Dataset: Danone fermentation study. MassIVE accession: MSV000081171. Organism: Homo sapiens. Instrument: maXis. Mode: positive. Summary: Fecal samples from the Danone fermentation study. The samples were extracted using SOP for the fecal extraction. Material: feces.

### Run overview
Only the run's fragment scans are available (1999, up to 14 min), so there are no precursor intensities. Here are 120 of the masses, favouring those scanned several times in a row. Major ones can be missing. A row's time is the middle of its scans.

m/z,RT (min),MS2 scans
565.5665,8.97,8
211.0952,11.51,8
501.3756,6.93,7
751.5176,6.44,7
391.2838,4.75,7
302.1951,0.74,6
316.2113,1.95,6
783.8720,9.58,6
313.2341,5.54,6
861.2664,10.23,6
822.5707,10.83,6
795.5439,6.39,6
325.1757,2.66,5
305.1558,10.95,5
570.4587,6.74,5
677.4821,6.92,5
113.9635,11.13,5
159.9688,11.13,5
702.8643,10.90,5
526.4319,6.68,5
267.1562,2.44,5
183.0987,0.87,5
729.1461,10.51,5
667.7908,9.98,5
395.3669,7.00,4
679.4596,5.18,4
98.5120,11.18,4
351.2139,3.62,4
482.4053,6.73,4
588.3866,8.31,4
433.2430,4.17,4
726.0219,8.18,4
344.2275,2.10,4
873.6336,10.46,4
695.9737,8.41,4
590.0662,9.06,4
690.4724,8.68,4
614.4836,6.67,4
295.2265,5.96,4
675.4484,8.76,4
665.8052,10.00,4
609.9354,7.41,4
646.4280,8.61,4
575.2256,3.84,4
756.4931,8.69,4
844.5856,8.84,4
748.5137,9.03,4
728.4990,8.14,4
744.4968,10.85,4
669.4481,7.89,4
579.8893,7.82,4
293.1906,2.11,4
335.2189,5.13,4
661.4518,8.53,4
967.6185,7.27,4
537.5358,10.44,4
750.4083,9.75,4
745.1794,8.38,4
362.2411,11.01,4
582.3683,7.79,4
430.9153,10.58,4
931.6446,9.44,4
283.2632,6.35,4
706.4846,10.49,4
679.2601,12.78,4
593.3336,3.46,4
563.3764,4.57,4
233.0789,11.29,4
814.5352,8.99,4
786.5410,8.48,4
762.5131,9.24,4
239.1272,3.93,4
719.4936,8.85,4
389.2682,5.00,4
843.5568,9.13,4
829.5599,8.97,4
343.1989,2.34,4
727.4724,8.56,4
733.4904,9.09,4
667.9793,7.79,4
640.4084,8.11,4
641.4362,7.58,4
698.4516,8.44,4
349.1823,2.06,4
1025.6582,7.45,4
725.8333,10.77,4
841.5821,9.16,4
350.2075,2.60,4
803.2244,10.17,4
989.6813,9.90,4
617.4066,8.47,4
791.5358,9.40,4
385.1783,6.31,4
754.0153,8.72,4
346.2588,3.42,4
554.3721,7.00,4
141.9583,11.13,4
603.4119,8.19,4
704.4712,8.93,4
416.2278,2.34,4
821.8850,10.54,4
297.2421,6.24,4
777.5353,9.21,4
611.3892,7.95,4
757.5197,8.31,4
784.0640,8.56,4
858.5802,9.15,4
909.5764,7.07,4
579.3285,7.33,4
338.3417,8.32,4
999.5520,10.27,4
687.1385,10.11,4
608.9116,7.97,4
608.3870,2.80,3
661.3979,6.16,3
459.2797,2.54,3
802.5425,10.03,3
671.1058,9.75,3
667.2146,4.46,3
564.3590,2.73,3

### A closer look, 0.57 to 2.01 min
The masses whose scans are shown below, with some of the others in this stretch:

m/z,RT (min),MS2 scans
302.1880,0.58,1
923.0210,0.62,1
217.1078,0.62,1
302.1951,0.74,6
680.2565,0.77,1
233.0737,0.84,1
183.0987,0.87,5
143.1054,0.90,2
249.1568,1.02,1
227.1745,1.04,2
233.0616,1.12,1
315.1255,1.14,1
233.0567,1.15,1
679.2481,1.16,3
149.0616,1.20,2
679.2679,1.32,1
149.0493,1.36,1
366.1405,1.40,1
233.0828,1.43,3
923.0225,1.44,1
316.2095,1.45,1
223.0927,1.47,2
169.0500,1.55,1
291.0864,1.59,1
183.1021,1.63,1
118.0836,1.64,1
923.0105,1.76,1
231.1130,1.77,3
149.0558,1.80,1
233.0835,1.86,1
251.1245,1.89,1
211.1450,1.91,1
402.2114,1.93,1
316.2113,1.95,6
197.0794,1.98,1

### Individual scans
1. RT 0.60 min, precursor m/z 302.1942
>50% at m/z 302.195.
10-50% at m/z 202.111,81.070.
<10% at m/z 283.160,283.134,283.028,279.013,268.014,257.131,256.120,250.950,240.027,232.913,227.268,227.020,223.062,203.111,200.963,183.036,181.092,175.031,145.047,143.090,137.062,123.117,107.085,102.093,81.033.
Tentative composition C15H28NO5+. A better scan would help confirm this.

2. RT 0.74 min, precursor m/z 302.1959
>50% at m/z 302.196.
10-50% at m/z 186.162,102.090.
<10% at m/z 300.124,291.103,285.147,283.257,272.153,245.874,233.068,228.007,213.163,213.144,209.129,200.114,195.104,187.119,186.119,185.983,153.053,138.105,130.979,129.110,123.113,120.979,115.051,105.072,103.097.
Tentative composition C15H28NO5+. A better scan would help confirm this.

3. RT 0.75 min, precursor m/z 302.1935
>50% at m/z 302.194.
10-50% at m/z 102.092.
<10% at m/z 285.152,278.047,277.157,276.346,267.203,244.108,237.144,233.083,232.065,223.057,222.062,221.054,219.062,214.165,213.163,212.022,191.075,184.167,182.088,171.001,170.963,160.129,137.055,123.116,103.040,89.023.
Fragments with one fitting formula: 102.092 C5H12NO+, 89.023 C3H5O3+.

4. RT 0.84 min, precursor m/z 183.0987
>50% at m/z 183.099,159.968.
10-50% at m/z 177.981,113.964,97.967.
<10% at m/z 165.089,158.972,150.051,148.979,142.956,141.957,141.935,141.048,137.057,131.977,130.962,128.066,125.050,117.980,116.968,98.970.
Reads as inorganic or metal-containing ion. A better scan would help confirm this. (p = 0.77)

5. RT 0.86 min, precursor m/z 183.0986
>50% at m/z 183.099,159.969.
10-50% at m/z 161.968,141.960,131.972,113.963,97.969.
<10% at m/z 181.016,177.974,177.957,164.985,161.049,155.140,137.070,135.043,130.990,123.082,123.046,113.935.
Reads as inorganic or metal-containing ion. (p = 0.80)

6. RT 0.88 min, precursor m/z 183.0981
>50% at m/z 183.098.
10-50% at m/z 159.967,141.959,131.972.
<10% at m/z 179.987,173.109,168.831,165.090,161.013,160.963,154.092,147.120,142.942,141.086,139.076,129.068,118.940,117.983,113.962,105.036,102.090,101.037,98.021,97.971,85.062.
Reads as inorganic or metal-containing ion. A better scan would help confirm this. (p = 0.62)

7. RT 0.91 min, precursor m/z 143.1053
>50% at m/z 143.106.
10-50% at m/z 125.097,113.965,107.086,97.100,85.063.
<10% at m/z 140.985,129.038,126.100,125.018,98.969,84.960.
Losses from the precursor: CH2O2 to 97.100.

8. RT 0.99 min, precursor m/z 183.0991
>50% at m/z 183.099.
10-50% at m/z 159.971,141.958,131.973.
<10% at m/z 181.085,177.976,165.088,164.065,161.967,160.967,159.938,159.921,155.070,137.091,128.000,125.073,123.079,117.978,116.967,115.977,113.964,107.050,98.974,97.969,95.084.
Reads as inorganic or metal-containing ion. A better scan would help confirm this. (p = 0.78)

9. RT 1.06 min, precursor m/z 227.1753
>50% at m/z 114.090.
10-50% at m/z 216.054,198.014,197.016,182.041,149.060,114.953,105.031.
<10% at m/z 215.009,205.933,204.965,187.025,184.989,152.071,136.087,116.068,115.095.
Tentative composition C12H23N2O2+. A better scan would help confirm this.

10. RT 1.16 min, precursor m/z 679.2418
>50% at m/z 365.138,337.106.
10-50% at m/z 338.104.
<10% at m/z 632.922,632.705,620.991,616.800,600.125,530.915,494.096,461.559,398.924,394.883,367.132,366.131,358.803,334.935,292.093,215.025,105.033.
Tentative composition C35H35N8O5S+. A better scan would help confirm this. (p = 0.69).
Candidates for C35H34N8O5S [M+H]+, with the chance of each:
- [C-]#[N+]C(=Cc1cc2c(s1)-c1ccc(N(C)CCOC(=O)NCc3ccc(COc4nc(N)nc5nc[nH]c45)cc3)cc1C2(C)C)C(=O)OC, p=0.10
- COC(=O)C(C#N)=Cc1cc2c(s1)-c1ccc(N(C)CCOC(=O)NCc3ccc(COc4nc(N)nc5nc[nH]c45)cc3)cc1C2(C)C, p=0.04
- not listed, p=0.86
Peak assignments:
- 105.033: C7H5O+

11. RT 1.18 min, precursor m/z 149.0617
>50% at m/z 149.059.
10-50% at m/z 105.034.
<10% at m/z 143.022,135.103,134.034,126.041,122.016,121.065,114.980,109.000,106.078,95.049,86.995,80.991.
Fragments with one fitting formula: 121.065 C8H9O+, 95.049 C6H7O+.

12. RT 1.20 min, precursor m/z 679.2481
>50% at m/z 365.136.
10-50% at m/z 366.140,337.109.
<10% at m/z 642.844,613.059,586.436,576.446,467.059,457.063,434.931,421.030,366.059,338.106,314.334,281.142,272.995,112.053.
Tentative composition C35H35N8O5S+. A better scan would help confirm this. (p = 0.67).
Candidates for C35H34N8O5S [M+H]+, with the chance of each:
- [C-]#[N+]C(=Cc1cc2c(s1)-c1ccc(N(C)CCOC(=O)NCc3ccc(COc4nc(N)nc5nc[nH]c45)cc3)cc1C2(C)C)C(=O)OC, p=0.10
- COC(=O)C(C#N)=Cc1cc2c(s1)-c1ccc(N(C)CCOC(=O)NCc3ccc(COc4nc(N)nc5nc[nH]c45)cc3)cc1C2(C)C, p=0.04
- not listed, p=0.86

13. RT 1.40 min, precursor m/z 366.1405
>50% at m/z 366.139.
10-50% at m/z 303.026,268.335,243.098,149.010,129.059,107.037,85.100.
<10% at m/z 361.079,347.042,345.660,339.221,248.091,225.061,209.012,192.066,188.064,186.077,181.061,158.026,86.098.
Losses from the precursor: C6H12O6 to 186.077. Fragments with one fitting formula: 85.100 C6H13+.

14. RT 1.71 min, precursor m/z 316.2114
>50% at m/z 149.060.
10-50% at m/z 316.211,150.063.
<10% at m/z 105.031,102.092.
Tentative composition C16H30NO5+. A better scan would help confirm this. (p = 0.68).
Peak assignments:
- 102.092: C5H12NO+
- 149.060: C9H9O2+
- 316.211: precursor

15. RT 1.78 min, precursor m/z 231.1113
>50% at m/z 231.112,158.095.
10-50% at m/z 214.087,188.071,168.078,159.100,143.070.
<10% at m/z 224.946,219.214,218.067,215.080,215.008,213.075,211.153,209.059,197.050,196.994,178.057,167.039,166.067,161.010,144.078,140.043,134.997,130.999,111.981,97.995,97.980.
Likely Tetrahydroharman-3-carboxylic acid, CC1NC(C(=O)O)Cc2c1[nH]c1ccccc21 (C13H14N2O2, [M+H]+). (p = 0.75). Likely class: Harmala alkaloids. A better scan would help confirm this.
Candidates for C13H14N2O2 [M+H]+, with the chance of each:
- Tetrahydroharman-3-carboxylic acid, CC1NC(C(=O)O)Cc2c1[nH]c1ccccc21, p=0.75
- not listed, p=0.25
Peak assignments:
- 158.095: C11H12N+ (C2H3NO2 lost)
- 188.071: C11H10NO2+ (C2H5N lost)
- 214.087: C13H12NO2+ (NH3 lost)
- 231.112: precursor

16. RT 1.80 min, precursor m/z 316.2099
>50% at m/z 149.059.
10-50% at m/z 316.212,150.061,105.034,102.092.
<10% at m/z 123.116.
Fragments with one fitting formula: 123.116 C9H15+, 102.092 C5H12NO+.

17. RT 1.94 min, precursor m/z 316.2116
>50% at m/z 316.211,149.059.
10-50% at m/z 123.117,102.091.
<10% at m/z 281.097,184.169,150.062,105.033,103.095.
Likely formula C16H29NO5 ([M+H]+, ion C16H30NO5+). A better scan would help confirm this. (p = 0.82).
Candidates for C16H29NO5 [M+H]+, with the chance of each:
- COC(=O)CCC(=O)OCCN1C(C)(C)CC(O)CC1(C)C, p=0.17
- COC(=O)CCC(=O)OC1CC(C)(C)N(CCO)C(C)(C)C1 (in silico), p=0.04
- not listed, p=0.79
Peak assignments:
- 102.091: C5H12NO+
- 105.033: C7H5O+
- 123.117: C9H15+
- 149.059: C9H9O2+
- 184.169: C11H22NO+
- 316.211: precursor

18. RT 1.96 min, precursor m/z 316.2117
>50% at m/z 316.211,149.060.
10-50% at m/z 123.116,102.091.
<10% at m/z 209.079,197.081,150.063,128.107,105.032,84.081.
Likely formula C16H29NO5 ([M+H]+, ion C16H30NO5+). A better scan would help confirm this. (p = 0.83).
Candidates for C16H29NO5 [M+H]+, with the chance of each:
- COC(=O)CCC(=O)OCCN1C(C)(C)CC(O)CC1(C)C, p=0.17
- COC(=O)CCC(=O)OC1CC(C)(C)N(CCO)C(C)(C)C1 (in silico), p=0.04
- not listed, p=0.79
Peak assignments:
- 84.081: C5H10N+
- 102.091: C5H12NO+
- 123.116: C9H15+
- 128.107: C7H14NO+
- 149.060: C9H9O2+
- 316.211: precursor

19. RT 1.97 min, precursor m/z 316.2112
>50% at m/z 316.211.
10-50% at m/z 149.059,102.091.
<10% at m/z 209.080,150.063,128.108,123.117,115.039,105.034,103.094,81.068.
Likely formula C16H29NO5 ([M+H]+, ion C16H30NO5+). A better scan would help confirm this. (p = 0.82).
Candidates for C16H29NO5 [M+H]+, with the chance of each:
- COC(=O)CCC(=O)OCCN1C(C)(C)CC(O)CC1(C)C, p=0.17
- COC(=O)CCC(=O)OC1CC(C)(C)N(CCO)C(C)(C)C1 (in silico), p=0.04
- not listed, p=0.79
Peak assignments:
- 102.091: C5H12NO+
- 105.034: C7H5O+
- 115.039: C5H7O3+
- 123.117: C9H15+
- 128.108: C7H14NO+
- 149.059: C9H9O2+
- 316.211: precursor

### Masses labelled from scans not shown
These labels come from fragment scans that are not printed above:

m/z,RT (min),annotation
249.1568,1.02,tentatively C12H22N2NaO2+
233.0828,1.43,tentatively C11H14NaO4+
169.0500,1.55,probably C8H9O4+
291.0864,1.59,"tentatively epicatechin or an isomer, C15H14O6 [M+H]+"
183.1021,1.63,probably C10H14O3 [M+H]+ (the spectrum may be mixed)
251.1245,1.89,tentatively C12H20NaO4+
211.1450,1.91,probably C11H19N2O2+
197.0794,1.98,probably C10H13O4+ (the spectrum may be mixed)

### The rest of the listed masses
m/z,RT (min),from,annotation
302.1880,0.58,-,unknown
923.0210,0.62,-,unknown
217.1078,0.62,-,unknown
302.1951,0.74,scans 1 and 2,tentatively C15H28NO5+
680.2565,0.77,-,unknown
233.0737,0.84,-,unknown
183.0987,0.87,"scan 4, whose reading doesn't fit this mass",unknown
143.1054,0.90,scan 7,unknown
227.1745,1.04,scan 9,tentatively C12H23N2O2+
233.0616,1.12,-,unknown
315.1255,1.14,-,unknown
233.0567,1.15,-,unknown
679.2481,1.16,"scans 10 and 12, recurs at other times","tentatively C35H35N8O5S+ (perhaps background, or a peak's tail)"
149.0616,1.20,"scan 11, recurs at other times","unknown (perhaps background, or a peak's tail)"
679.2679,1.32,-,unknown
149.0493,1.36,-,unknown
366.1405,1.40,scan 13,unknown
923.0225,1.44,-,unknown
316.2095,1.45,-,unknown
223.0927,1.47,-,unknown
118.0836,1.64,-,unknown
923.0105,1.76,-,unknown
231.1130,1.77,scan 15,"likely Tetrahydroharman-3-carboxylic acid, C13H14N2O2 [M+H]+"
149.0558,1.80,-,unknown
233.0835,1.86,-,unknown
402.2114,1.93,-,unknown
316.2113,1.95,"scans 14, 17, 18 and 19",probably C16H29NO5 [M+H]+